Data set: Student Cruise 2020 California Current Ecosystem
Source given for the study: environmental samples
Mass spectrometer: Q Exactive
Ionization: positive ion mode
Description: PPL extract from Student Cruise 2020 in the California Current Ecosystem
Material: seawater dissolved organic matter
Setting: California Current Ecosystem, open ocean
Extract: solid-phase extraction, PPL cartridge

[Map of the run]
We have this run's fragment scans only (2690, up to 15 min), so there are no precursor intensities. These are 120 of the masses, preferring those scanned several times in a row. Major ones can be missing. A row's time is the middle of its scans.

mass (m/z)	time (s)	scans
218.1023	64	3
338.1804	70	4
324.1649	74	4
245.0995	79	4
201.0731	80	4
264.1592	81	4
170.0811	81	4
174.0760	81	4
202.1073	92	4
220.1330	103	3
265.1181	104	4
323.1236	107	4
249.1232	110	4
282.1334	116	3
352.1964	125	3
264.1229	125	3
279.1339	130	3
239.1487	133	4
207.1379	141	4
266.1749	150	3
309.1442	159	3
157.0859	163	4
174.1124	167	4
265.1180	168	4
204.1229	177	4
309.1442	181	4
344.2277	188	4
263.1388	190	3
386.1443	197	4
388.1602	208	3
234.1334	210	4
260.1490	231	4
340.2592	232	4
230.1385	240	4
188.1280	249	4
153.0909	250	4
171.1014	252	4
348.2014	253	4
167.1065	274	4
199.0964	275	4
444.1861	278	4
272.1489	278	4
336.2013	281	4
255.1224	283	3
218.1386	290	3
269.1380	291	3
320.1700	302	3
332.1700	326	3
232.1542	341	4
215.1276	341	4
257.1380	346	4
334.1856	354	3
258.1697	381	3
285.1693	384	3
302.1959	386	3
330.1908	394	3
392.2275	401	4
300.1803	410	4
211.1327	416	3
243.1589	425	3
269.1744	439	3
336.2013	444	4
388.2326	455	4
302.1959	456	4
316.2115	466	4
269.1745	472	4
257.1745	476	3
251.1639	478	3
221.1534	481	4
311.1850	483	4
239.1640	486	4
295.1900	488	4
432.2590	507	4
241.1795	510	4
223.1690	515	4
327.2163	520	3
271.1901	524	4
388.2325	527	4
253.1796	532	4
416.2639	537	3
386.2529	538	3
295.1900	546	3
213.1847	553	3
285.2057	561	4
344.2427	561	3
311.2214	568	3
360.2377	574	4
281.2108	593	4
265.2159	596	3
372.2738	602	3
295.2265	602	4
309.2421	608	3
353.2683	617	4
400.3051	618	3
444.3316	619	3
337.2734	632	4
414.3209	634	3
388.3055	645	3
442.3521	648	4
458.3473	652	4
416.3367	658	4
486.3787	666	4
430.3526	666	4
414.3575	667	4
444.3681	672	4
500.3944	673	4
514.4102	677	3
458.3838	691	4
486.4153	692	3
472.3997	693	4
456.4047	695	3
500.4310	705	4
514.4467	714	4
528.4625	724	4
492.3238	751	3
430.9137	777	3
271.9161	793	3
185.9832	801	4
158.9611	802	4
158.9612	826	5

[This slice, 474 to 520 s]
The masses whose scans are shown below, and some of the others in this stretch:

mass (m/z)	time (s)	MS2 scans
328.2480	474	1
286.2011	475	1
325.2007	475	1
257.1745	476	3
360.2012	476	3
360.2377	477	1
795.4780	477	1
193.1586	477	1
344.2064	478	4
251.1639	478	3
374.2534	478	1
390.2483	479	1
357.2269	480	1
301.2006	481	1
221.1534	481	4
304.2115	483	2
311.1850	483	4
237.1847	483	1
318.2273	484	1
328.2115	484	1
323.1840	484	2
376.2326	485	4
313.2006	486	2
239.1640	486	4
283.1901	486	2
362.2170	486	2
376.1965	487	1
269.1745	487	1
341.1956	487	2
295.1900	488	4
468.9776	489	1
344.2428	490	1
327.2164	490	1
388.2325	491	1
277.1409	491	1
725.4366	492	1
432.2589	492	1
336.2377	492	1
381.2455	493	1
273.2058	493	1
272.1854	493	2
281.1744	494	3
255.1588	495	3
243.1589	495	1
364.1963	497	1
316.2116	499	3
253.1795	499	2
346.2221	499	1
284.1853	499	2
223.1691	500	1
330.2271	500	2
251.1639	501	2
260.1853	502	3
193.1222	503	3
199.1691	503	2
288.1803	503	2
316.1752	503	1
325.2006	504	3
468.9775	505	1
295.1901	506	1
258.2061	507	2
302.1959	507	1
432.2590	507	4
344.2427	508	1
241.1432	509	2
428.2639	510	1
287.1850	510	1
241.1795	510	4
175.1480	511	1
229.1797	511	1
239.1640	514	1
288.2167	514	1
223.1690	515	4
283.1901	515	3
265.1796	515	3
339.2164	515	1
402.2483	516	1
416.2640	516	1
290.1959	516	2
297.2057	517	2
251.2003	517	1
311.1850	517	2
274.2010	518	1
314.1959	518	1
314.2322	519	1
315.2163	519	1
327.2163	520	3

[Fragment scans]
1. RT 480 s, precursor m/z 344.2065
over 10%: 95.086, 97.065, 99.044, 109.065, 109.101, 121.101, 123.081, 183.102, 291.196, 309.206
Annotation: C17H30NO6+; most likely C17H26O6 as [M+NH4]+. No structure assigned.
Peak formulas, by exact mass:
  183.102 C10H15O3+
  109.101 C8H13+
  109.065 C7H9O+
  99.044 C5H7O2+
  97.065 C6H9O+
  95.086 C7H11+

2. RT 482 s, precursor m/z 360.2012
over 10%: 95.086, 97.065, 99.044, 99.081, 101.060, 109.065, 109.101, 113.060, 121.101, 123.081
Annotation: C17H30NO7+; most likely C17H26O7 as [M+NH4]+. No structure assigned.
Peak formulas, by exact mass:
  113.060 C6H9O2+
  109.101 C8H13+
  109.065 C7H9O+
  101.060 C5H9O2+
  99.081 C6H11O+
  99.044 C5H7O2+
  97.065 C6H9O+
  95.086 C7H11+

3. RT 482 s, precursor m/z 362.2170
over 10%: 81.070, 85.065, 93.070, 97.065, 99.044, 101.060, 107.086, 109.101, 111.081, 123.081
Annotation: C17H32NO7+; most likely C17H28O7 as [M+NH4]+. No structure assigned.
Peak formulas, by exact mass:
  111.081 C7H11O+
  109.101 C8H13+
  107.086 C8H11+
  101.060 C5H9O2+
  99.044 C5H7O2+
  97.065 C6H9O+
  93.070 C7H9+
  85.065 C5H9O+
  81.070 C6H9+

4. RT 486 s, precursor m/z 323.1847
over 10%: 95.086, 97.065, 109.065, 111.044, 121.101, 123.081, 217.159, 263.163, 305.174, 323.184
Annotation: Ion formula C18H27O5+; adduct and structure open. A better scan would help confirm this.
Peak formulas, by exact mass:
  323.184 precursor
  305.174 C18H25O4+ loss of H2O
  217.159 C15H21O+
  111.044 C6H7O2+
  109.065 C7H9O+
  97.065 C6H9O+
  95.086 C7H11+

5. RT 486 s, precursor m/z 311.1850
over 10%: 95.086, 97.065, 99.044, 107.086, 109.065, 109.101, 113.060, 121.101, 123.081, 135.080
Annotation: Ion formula C17H27O5+; adduct and structure open. A better scan would help confirm this.
Peak formulas, by exact mass:
  135.080 C9H11O+
  113.060 C6H9O2+
  109.101 C8H13+
  109.065 C7H9O+
  107.086 C8H11+
  99.044 C5H7O2+
  97.065 C6H9O+
  95.086 C7H11+

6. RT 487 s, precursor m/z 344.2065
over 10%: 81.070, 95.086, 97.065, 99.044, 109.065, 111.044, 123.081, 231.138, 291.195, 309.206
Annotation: C17H30NO6+; most likely C17H26O6 as [M+NH4]+. No structure assigned.
Peak formulas, by exact mass:
  231.138 C15H19O2+
  111.044 C6H7O2+
  109.065 C7H9O+
  99.044 C5H7O2+
  97.065 C6H9O+
  95.086 C7H11+
  81.070 C6H9+

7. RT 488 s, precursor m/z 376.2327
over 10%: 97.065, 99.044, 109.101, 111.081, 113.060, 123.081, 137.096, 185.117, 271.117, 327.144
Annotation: C18H34NO7+; most likely C18H30O7 as [M+NH4]+. No structure assigned.
Peak formulas, by exact mass:
  185.117 C10H17O3+
  113.060 C6H9O2+
  111.081 C7H11O+
  109.101 C8H13+
  99.044 C5H7O2+
  97.065 C6H9O+

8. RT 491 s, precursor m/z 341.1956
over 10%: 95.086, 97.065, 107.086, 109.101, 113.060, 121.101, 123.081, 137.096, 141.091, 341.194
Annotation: Tentative composition C18H29O6+.
Peak formulas, by exact mass:
  341.194 precursor
  141.091 C8H13O2+
  113.060 C6H9O2+
  109.101 C8H13+
  107.086 C8H11+
  97.065 C6H9O+
  95.086 C7H11+

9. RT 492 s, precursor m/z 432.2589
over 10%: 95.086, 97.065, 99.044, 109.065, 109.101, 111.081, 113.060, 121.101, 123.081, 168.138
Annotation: Tentative composition C21H38NO8+.
Peak formulas, by exact mass:
  168.138 C10H18NO+
  113.060 C6H9O2+
  111.081 C7H11O+
  109.101 C8H13+
  109.065 C7H9O+
  99.044 C5H7O2+
  97.065 C6H9O+
  95.086 C7H11+

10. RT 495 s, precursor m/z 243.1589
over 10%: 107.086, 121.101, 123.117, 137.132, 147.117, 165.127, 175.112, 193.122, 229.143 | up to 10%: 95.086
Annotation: Ion formula C13H23O4+; adduct and structure open.
Peak formulas, by exact mass:
  229.143 C12H21O4+ loss of CH2
  193.122 C12H17O2+
  175.112 C12H15O+
  165.127 C11H17O+ loss of C2H6O3
  147.117 C11H15+
  137.132 C10H17+
  107.086 C8H11+
  95.086 C7H11+

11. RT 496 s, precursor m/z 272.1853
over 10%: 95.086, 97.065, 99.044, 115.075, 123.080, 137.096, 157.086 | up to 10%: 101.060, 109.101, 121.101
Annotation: Ion formula C14H26NO4+; adduct and structure open.
Peak formulas, by exact mass:
  157.086 C8H13O3+
  115.075 C6H11O2+
  109.101 C8H13+
  101.060 C5H9O2+
  99.044 C5H7O2+
  97.065 C6H9O+
  95.086 C7H11+

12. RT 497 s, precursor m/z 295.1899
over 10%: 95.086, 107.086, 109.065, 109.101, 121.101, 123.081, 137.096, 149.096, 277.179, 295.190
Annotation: Ion formula C17H27O4+; adduct and structure open.
Peak formulas, by exact mass:
  295.190 precursor
  149.096 C10H13O+
  109.101 C8H13+
  109.065 C7H9O+
  107.086 C8H11+
  95.086 C7H11+

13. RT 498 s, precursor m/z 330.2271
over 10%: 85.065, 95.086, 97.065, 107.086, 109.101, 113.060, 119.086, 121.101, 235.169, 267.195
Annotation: Ion formula C17H32NO5+; adduct and structure open.
Peak formulas, by exact mass:
  267.195 C16H27O3+ loss of CH5NO2
  235.169 C15H23O2+
  119.086 C9H11+
  113.060 C6H9O2+
  109.101 C8H13+
  107.086 C8H11+
  97.065 C6H9O+
  95.086 C7H11+
  85.065 C5H9O+

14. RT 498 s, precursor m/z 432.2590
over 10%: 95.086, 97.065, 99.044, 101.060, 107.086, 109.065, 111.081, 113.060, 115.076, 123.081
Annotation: C21H38NO8+; most likely C21H34O8 as [M+NH4]+. No structure assigned.
Peak formulas, by exact mass:
  115.076 C6H11O2+
  113.060 C6H9O2+
  111.081 C7H11O+
  109.065 C7H9O+
  107.086 C8H11+
  101.060 C5H9O2+
  99.044 C5H7O2+
  97.065 C6H9O+
  95.086 C7H11+

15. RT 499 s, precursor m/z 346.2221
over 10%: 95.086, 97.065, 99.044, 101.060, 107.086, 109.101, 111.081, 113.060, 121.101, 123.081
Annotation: C17H32NO6+; most likely C17H28O6 as [M+NH4]+. No structure assigned.
Peak formulas, by exact mass:
  113.060 C6H9O2+
  111.081 C7H11O+
  109.101 C8H13+
  107.086 C8H11+
  101.060 C5H9O2+
  99.044 C5H7O2+
  97.065 C6H9O+
  95.086 C7H11+

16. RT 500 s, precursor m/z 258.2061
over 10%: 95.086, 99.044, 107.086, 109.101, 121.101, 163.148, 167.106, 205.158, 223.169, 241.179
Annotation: C14H28NO3+; most likely C14H24O3 as [M+NH4]+. No structure assigned.
Peak formulas, by exact mass:
  241.179 C14H25O3+ loss of NH3
  223.169 C14H23O2+ loss of H2O + NH3
  205.158 C14H21O+ loss of 2 H2O + NH3
  163.148 C12H19+
  109.101 C8H13+
  107.086 C8H11+
  99.044 C5H7O2+
  95.086 C7H11+

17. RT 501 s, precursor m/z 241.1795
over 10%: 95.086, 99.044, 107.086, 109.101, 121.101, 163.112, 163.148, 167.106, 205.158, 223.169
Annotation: Appears at about the same time as scan 16, and the two masses fit one molecule, C14H24O3, as [M+NH4]+ there and [M+H]+ here. So this ion is probably C14H25O3+.
Peak formulas, by exact mass:
  223.169 C14H23O2+ loss of H2O
  205.158 C14H21O+ loss of 2 H2O
  167.106 C10H15O2+ loss of C4H10O
  163.148 C12H19+ loss of C2H6O3
  163.112 C11H15O+
  109.101 C8H13+
  107.086 C8H11+
  99.044 C5H7O2+
  95.086 C7H11+

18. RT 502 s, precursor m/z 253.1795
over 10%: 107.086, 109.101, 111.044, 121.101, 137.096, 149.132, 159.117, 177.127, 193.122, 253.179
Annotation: Ion formula C15H25O3+; adduct and structure open.
Peak formulas, by exact mass:
  253.179 precursor
  193.122 C12H17O2+ loss of C3H8O
  177.127 C12H17O+ loss of C3H8O2
  159.117 C12H15+
  149.132 C11H17+
  111.044 C6H7O2+
  109.101 C8H13+
  107.086 C8H11+

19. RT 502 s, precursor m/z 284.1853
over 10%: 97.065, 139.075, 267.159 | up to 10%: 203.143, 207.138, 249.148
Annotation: C15H26NO4+; most likely C15H22O4 as [M+NH4]+. No structure assigned.
Peak formulas, by exact mass:
  267.159 C15H23O4+ loss of NH3
  249.148 C15H21O3+ loss of H2O + NH3
  207.138 C13H19O2+ loss of C2H7NO2
  203.143 C14H19O+
  139.075 C8H11O2+
  97.065 C6H9O+

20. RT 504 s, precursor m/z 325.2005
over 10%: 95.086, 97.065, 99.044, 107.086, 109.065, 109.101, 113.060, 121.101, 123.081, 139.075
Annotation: Tentative composition C18H29O5+.
Peak formulas, by exact mass:
  139.075 C8H11O2+
  113.060 C6H9O2+
  109.101 C8H13+
  109.065 C7H9O+
  107.086 C8H11+
  99.044 C5H7O2+
  97.065 C6H9O+
  95.086 C7H11+

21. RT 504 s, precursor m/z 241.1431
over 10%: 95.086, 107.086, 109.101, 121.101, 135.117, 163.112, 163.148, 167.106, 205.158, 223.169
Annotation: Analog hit: 3-[4-methyl-1-(2-methylpropanoyl)-3-oxocyclohexyl]butanoic acid | CC(C)C(=O)C1(C(C)CC(=O)O)CCC(C)C(=O)C1 | [M+H]+ | delta -28.0313 | -C2H4. So [M+H]+ of C13H20O4. Treat the relationship as a lead only.
Peak formulas, by exact mass:
  167.106 C10H15O2+ loss of C3H6O2
  163.148 C12H19+ loss of CH2O4
  163.112 C11H15O+ loss of C2H6O3
  109.101 C8H13+
  107.086 C8H11+
  95.086 C7H11+

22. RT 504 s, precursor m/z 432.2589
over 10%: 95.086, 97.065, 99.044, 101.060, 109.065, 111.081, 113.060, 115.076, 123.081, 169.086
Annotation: C21H38NO8+; most likely C21H34O8 as [M+NH4]+. No structure assigned.
Peak formulas, by exact mass:
  169.086 C9H13O3+
  115.076 C6H11O2+
  113.060 C6H9O2+
  111.081 C7H11O+
  109.065 C7H9O+
  101.060 C5H9O2+
  99.044 C5H7O2+
  97.065 C6H9O+
  95.086 C7H11+

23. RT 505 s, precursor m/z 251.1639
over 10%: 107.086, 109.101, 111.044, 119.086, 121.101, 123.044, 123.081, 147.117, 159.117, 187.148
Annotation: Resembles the [M+H-H2O]+ spectrum of 5-hydroxyculmorin (CC1(C)C(O)CCC2(C)C3C(O)CC2(C)C(O)C31, m/z 237.1849); the precursor differs by +O -H2. That gives C15H23O3+. The link is tentative.
Peak formulas, by exact mass:
  159.117 C12H15+ loss of C3H8O3
  147.117 C11H15+
  123.044 C7H7O2+
  119.086 C9H11+
  111.044 C6H7O2+
  109.101 C8H13+
  107.086 C8H11+

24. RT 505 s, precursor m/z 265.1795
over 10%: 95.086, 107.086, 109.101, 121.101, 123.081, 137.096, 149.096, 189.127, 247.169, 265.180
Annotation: Ion formula C16H25O3+; adduct and structure open.
Peak formulas, by exact mass:
  265.180 precursor
  247.169 C16H23O2+ loss of H2O
  189.127 C13H17O+ loss of C3H8O2
  149.096 C10H13O+
  109.101 C8H13+
  107.086 C8H11+
  95.086 C7H11+

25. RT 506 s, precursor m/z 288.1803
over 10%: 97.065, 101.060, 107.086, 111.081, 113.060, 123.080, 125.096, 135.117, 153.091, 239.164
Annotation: C14H26NO5+; most likely C14H22O5 as [M+NH4]+. No structure assigned.
Peak formulas, by exact mass:
  153.091 C9H13O2+
  113.060 C6H9O2+
  111.081 C7H11O+
  107.086 C8H11+
  101.060 C5H9O2+
  97.065 C6H9O+

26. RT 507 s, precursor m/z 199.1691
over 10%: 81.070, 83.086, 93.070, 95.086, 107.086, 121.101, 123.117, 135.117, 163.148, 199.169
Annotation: Ion formula C12H23O2+; adduct and structure open.
Peak formulas, by exact mass:
  199.169 precursor
  163.148 C12H19+ loss of 2 H2O
  107.086 C8H11+
  95.086 C7H11+
  93.070 C7H9+
  83.086 C6H11+
  81.070 C6H9+

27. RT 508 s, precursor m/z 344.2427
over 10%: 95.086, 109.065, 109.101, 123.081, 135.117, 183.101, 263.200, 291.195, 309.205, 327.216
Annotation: C18H34NO5+; most likely C18H30O5 as [M+NH4]+. No structure assigned.
Peak formulas, by exact mass:
  291.195 C18H27O3+ loss of 2 H2O + NH3
  263.200 C17H27O2+
  183.101 C10H15O3+
  109.101 C8H13+
  109.065 C7H9O+
  95.086 C7H11+

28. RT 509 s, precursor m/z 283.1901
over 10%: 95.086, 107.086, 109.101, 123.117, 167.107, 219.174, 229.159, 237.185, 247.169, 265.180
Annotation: Ion formula C16H27O4+; adduct and structure open.
Peak formulas, by exact mass:
  265.180 C16H25O3+ loss of H2O
  247.169 C16H23O2+ loss of 2 H2O
  237.185 C15H25O2+ loss of CH2O2
  229.159 C16H21O+ loss of 3 H2O
  219.174 C15H23O+ loss of CH2O2 + H2O
  167.107 C10H15O2+
  109.101 C8H13+
  107.086 C8H11+
  95.086 C7H11+

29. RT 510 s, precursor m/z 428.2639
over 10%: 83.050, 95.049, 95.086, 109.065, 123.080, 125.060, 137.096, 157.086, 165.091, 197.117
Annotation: Ion formula C22H38NO7+; adduct and structure open.
Peak formulas, by exact mass:
  197.117 C11H17O3+
  165.091 C10H13O2+
  157.086 C8H13O3+
  125.060 C7H9O2+
  109.065 C7H9O+
  95.086 C7H11+
  95.049 C6H7O+
  83.050 C5H7O+

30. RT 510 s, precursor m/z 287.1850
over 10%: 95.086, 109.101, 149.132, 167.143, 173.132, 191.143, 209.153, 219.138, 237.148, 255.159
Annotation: C15H27O5+; most likely C15H26O5 as [M+H]+. No structure assigned.
Peak formulas, by exact mass:
  255.159 C14H23O4+ loss of CH4O
  237.148 C14H21O3+
  219.138 C14H19O2+
  209.153 C13H21O2+ loss of C2H6O3
  191.143 C13H19O+
  173.132 C13H17+
  167.143 C11H19O+
  149.132 C11H17+
  109.101 C8H13+
  95.086 C7H11+

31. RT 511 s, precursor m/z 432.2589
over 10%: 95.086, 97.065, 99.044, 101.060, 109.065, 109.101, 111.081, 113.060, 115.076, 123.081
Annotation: C21H38NO8+; most likely C21H34O8 as [M+NH4]+. No structure assigned.
Peak formulas, by exact mass:
  115.076 C6H11O2+
  113.060 C6H9O2+
  111.081 C7H11O+
  109.101 C8H13+
  109.065 C7H9O+
  101.060 C5H9O2+
  99.044 C5H7O2+
  97.065 C6H9O+
  95.086 C7H11+

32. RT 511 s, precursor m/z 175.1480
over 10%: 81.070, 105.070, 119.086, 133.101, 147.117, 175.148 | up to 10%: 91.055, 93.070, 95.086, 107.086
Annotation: Ion formula C13H19+; adduct and structure open.
Chance of each structure for C13H20O [M+H-H2O]+:
  12% 2,5,5-trimethyl-1,3,6,7-tetrahydronaphthalen-2-ol, CC1(O)CC=C2C(=CCCC2(C)C)C1
  3% CC1=CC2=CC(O)CC(C)(C)C2CC1 (in silico)
  85% not listed
Peak formulas, by exact mass:
  175.148 precursor
  147.117 C11H15+ loss of C2H4
  119.086 C9H11+ loss of C4H8
  107.086 C8H11+ loss of C5H8
  105.070 C8H9+ loss of C5H10
  95.086 C7H11+ loss of C6H8
  93.070 C7H9+ loss of C6H10
  91.055 C7H7+ loss of C6H12
  81.070 C6H9+ loss of C7H10

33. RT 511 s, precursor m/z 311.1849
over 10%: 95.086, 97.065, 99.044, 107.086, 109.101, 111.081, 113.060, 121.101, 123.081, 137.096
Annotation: Ion formula C17H27O5+; adduct and structure open.
Peak formulas, by exact mass:
  113.060 C6H9O2+
  111.081 C7H11O+
  109.101 C8H13+
  107.086 C8H11+
  99.044 C5H7O2+
  97.065 C6H9O+
  95.086 C7H11+

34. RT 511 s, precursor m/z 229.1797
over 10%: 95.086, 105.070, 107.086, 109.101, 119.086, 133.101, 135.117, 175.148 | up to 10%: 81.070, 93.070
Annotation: C13H25O3+; most likely C13H24O3 as [M+H]+. No structure assigned.
Peak formulas, by exact mass:
  175.148 C13H19+ loss of 3 H2O
  119.086 C9H11+
  109.101 C8H13+
  107.086 C8H11+
  105.070 C8H9+
  95.086 C7H11+
  93.070 C7H9+
  81.070 C6H9+

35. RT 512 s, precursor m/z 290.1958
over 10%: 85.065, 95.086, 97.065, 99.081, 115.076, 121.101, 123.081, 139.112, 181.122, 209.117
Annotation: Ion formula C14H28NO5+; adduct and structure open.
Peak formulas, by exact mass:
  209.117 C12H17O3+
  181.122 C11H17O2+
  139.112 C9H15O+
  115.076 C6H11O2+
  99.081 C6H11O+
  97.065 C6H9O+
  95.086 C7H11+
  85.065 C5H9O+

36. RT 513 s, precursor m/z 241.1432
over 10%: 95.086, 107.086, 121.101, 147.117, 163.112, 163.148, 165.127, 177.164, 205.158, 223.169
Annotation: C13H21O4+; most likely C13H20O4 as [M+H]+. No structure assigned.
Peak formulas, by exact mass:
  165.127 C11H17O+ loss of C2H4O3
  163.148 C12H19+ loss of CH2O4
  163.112 C11H15O+ loss of C2H6O3
  147.117 C11H15+ loss of C2H6O4
  107.086 C8H11+
  95.086 C7H11+

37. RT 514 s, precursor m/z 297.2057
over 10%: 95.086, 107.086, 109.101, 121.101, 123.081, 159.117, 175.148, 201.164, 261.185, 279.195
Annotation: Ion formula C17H29O4+; adduct and structure open.
Peak formulas, by exact mass:
  279.195 C17H27O3+ loss of H2O
  261.185 C17H25O2+ loss of 2 H2O
  201.164 C15H21+
  175.148 C13H19+
  159.117 C12H15+
  109.101 C8H13+
  107.086 C8H11+
  95.086 C7H11+

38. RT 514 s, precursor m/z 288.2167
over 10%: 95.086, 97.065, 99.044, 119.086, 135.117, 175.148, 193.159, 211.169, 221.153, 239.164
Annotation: Ion formula C15H30NO4+; adduct and structure open.
Peak formulas, by exact mass:
  239.164 C14H23O3+
  221.153 C14H21O2+
  211.169 C13H23O2+ loss of C2H7NO2
  193.159 C13H21O+
  175.148 C13H19+
  119.086 C9H11+
  99.044 C5H7O2+
  97.065 C6H9O+
  95.086 C7H11+

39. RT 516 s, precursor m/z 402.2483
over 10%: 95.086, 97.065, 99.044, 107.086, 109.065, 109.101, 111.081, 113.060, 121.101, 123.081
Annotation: C20H36NO7+; most likely C20H32O7 as [M+NH4]+. No structure assigned. A better scan would help confirm this.
Peak formulas, by exact mass:
  113.060 C6H9O2+
  111.081 C7H11O+
  109.101 C8H13+
  109.065 C7H9O+
  107.086 C8H11+
  99.044 C5H7O2+
  97.065 C6H9O+
  95.086 C7H11+

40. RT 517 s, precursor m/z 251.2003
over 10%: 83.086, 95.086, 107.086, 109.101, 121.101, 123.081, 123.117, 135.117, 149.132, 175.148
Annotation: Ion formula C16H27O2+; adduct and structure open.
Peak formulas, by exact mass:
  175.148 C13H19+ loss of C3H8O2
  149.132 C11H17+
  109.101 C8H13+
  107.086 C8H11+
  95.086 C7H11+
  83.086 C6H11+

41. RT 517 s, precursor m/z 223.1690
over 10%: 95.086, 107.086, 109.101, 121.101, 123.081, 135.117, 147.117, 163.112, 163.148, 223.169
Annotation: Ion formula C14H23O2+; adduct and structure open.
Peak formulas, by exact mass:
  223.169 precursor
  163.148 C12H19+ loss of C2H4O2
  163.112 C11H15O+ loss of C3H8O
  147.117 C11H15+ loss of C3H8O2
  109.101 C8H13+
  107.086 C8H11+
  95.086 C7H11+

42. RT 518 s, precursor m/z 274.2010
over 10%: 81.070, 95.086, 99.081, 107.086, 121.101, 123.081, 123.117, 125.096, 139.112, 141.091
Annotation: Ion formula C14H28NO4+; adduct and structure open.
Peak formulas, by exact mass:
  141.091 C8H13O2+
  139.112 C9H15O+
  107.086 C8H11+
  99.081 C6H11O+
  95.086 C7H11+
  81.070 C6H9+

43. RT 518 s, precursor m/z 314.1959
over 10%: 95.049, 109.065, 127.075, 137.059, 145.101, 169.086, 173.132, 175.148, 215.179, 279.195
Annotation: C16H28NO5+; most likely C16H24O5 as [M+NH4]+. No structure assigned.
Peak formulas, by exact mass:
  175.148 C13H19+
  173.132 C13H17+
  169.086 C9H13O3+
  145.101 C11H13+
  137.059 C8H9O2+
  127.075 C7H11O2+
  109.065 C7H9O+
  95.049 C6H7O+

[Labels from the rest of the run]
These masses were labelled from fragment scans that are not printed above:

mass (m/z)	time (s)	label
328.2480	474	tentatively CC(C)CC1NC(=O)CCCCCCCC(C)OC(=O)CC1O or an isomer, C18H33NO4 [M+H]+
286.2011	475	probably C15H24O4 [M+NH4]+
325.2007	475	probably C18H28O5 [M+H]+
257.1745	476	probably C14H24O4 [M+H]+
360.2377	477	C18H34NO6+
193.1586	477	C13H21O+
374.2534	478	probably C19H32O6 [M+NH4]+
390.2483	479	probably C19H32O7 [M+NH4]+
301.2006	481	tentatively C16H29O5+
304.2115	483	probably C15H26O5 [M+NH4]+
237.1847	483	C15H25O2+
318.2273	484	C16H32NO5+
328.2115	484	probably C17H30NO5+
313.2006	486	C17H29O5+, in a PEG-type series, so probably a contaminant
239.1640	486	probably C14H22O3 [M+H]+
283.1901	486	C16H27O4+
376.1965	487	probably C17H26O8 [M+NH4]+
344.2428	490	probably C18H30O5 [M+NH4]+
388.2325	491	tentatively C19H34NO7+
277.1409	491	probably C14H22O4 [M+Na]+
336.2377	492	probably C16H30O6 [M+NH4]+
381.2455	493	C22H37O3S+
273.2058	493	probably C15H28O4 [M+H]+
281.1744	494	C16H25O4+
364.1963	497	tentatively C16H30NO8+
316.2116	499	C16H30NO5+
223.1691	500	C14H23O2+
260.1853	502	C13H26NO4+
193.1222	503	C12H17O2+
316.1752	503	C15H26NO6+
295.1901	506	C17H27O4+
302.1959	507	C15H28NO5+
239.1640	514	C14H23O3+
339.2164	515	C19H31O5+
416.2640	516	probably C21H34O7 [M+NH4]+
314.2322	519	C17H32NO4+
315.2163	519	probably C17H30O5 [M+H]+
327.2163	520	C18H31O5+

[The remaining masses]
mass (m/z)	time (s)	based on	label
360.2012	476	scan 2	probably C17H26O7 [M+NH4]+
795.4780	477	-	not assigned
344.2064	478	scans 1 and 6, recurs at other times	probably C17H26O6 [M+NH4]+ (perhaps background, or a peak's tail)
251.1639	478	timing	probably [M+H-H2O]+ of the molecule that gives 286.2011 (C15H24O4)
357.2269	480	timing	probably [M+H]+ of the molecule that gives 374.2534 (C19H32O6)
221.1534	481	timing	probably [M+H-H2O]+ of the molecule that gives 239.1640 (C14H22O3)
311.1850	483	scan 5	probably C17H27O5+
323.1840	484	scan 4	probably C18H27O5+
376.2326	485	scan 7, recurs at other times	probably C18H30O7 [M+NH4]+ (perhaps background, or a peak's tail)
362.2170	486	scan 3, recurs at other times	probably C17H28O7 [M+NH4]+ (perhaps background, or a peak's tail)
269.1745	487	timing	probably [M+H-H2O]+ of the molecule that gives 304.2115 (C15H26O5)
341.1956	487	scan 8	tentatively C18H29O6+
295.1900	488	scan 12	C17H27O4+
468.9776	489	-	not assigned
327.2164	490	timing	probably [M+H]+ of the molecule that gives 344.2428 (C18H30O5)
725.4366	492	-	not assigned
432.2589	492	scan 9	tentatively C21H38NO8+
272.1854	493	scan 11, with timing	probably [M+NH4]+ of the molecule that gives 277.1409 (C14H22O4)
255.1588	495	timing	probably [M+H]+ of the molecule that gives 277.1409 (C14H22O4)
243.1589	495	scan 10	C13H23O4+
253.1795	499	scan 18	C15H25O3+
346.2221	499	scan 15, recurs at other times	probably C17H28O6 [M+NH4]+ (perhaps background, or a peak's tail)
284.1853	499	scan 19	probably C15H22O4 [M+NH4]+
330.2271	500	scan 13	C17H32NO5+
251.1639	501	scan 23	C15H23O3+
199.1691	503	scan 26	C12H23O2+
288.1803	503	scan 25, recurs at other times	probably C14H22O5 [M+NH4]+ (perhaps background, or a peak's tail)
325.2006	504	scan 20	tentatively C18H29O5+
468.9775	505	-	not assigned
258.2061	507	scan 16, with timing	probably [M+NH4]+ of the molecule that gives 241.1795 (C14H24O3)
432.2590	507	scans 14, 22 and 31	probably C21H34O8 [M+NH4]+
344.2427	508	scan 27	probably C18H30O5 [M+NH4]+
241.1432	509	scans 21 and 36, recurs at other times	probably C13H20O4 [M+H]+ (perhaps background, or a peak's tail)
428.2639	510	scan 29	C22H38NO7+
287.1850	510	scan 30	probably C15H26O5 [M+H]+
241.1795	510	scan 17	probably C14H24O3 [M+H]+
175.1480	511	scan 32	C13H19+
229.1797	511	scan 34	probably C13H24O3 [M+H]+
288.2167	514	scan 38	C15H30NO4+
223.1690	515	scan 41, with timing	probably [M+H-H2O]+ of the molecule that gives 241.1795 (C14H24O3)
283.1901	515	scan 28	C16H27O4+
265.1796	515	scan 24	C16H25O3+
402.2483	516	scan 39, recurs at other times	probably C20H32O7 [M+NH4]+ (perhaps background, or a peak's tail)
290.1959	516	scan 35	C14H28NO5+
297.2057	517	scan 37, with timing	probably [M+H-H2O]+ of the molecule that gives 315.2163 (C17H30O5)
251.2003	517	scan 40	C16H27O2+
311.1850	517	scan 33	C17H27O5+
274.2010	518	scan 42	C14H28NO4+
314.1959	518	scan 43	probably C16H24O5 [M+NH4]+

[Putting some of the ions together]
- At 475 s, 2 masses probably come from one molecule, C15H24O4: 286.2011 [M+NH4]+ and 251.1639 [M+H-H2O]+.
- At 478 s, 2 masses probably come from one molecule, C19H32O6: 374.2534 [M+NH4]+ and 357.2269 [M+H]+.
- At 483 s, 2 masses probably come from one molecule, C15H26O5: 304.2115 [M+NH4]+ and 269.1745 [M+H-H2O]+.
- At 486 s, 2 masses probably come from one molecule, C14H22O3: 239.1640 [M+H]+ and 221.1534 [M+H-H2O]+.
- At 490 s, 2 masses probably come from one molecule, C18H30O5: 344.2428 [M+NH4]+ and 327.2164 [M+H]+.
- At 491 s, 3 masses probably come from one molecule, C14H22O4: 277.1409 [M+Na]+, 255.1588 [M+H]+ and 272.1854 [M+NH4]+.
- At 510 s, 3 masses probably come from one molecule, C14H24O3: 241.1795 [M+H]+, 258.2061 [M+NH4]+ and 223.1690 [M+H-H2O]+.
- At 519 s, 2 masses probably come from one molecule, C17H30O5: 315.2163 [M+H]+ and 297.2057 [M+H-H2O]+.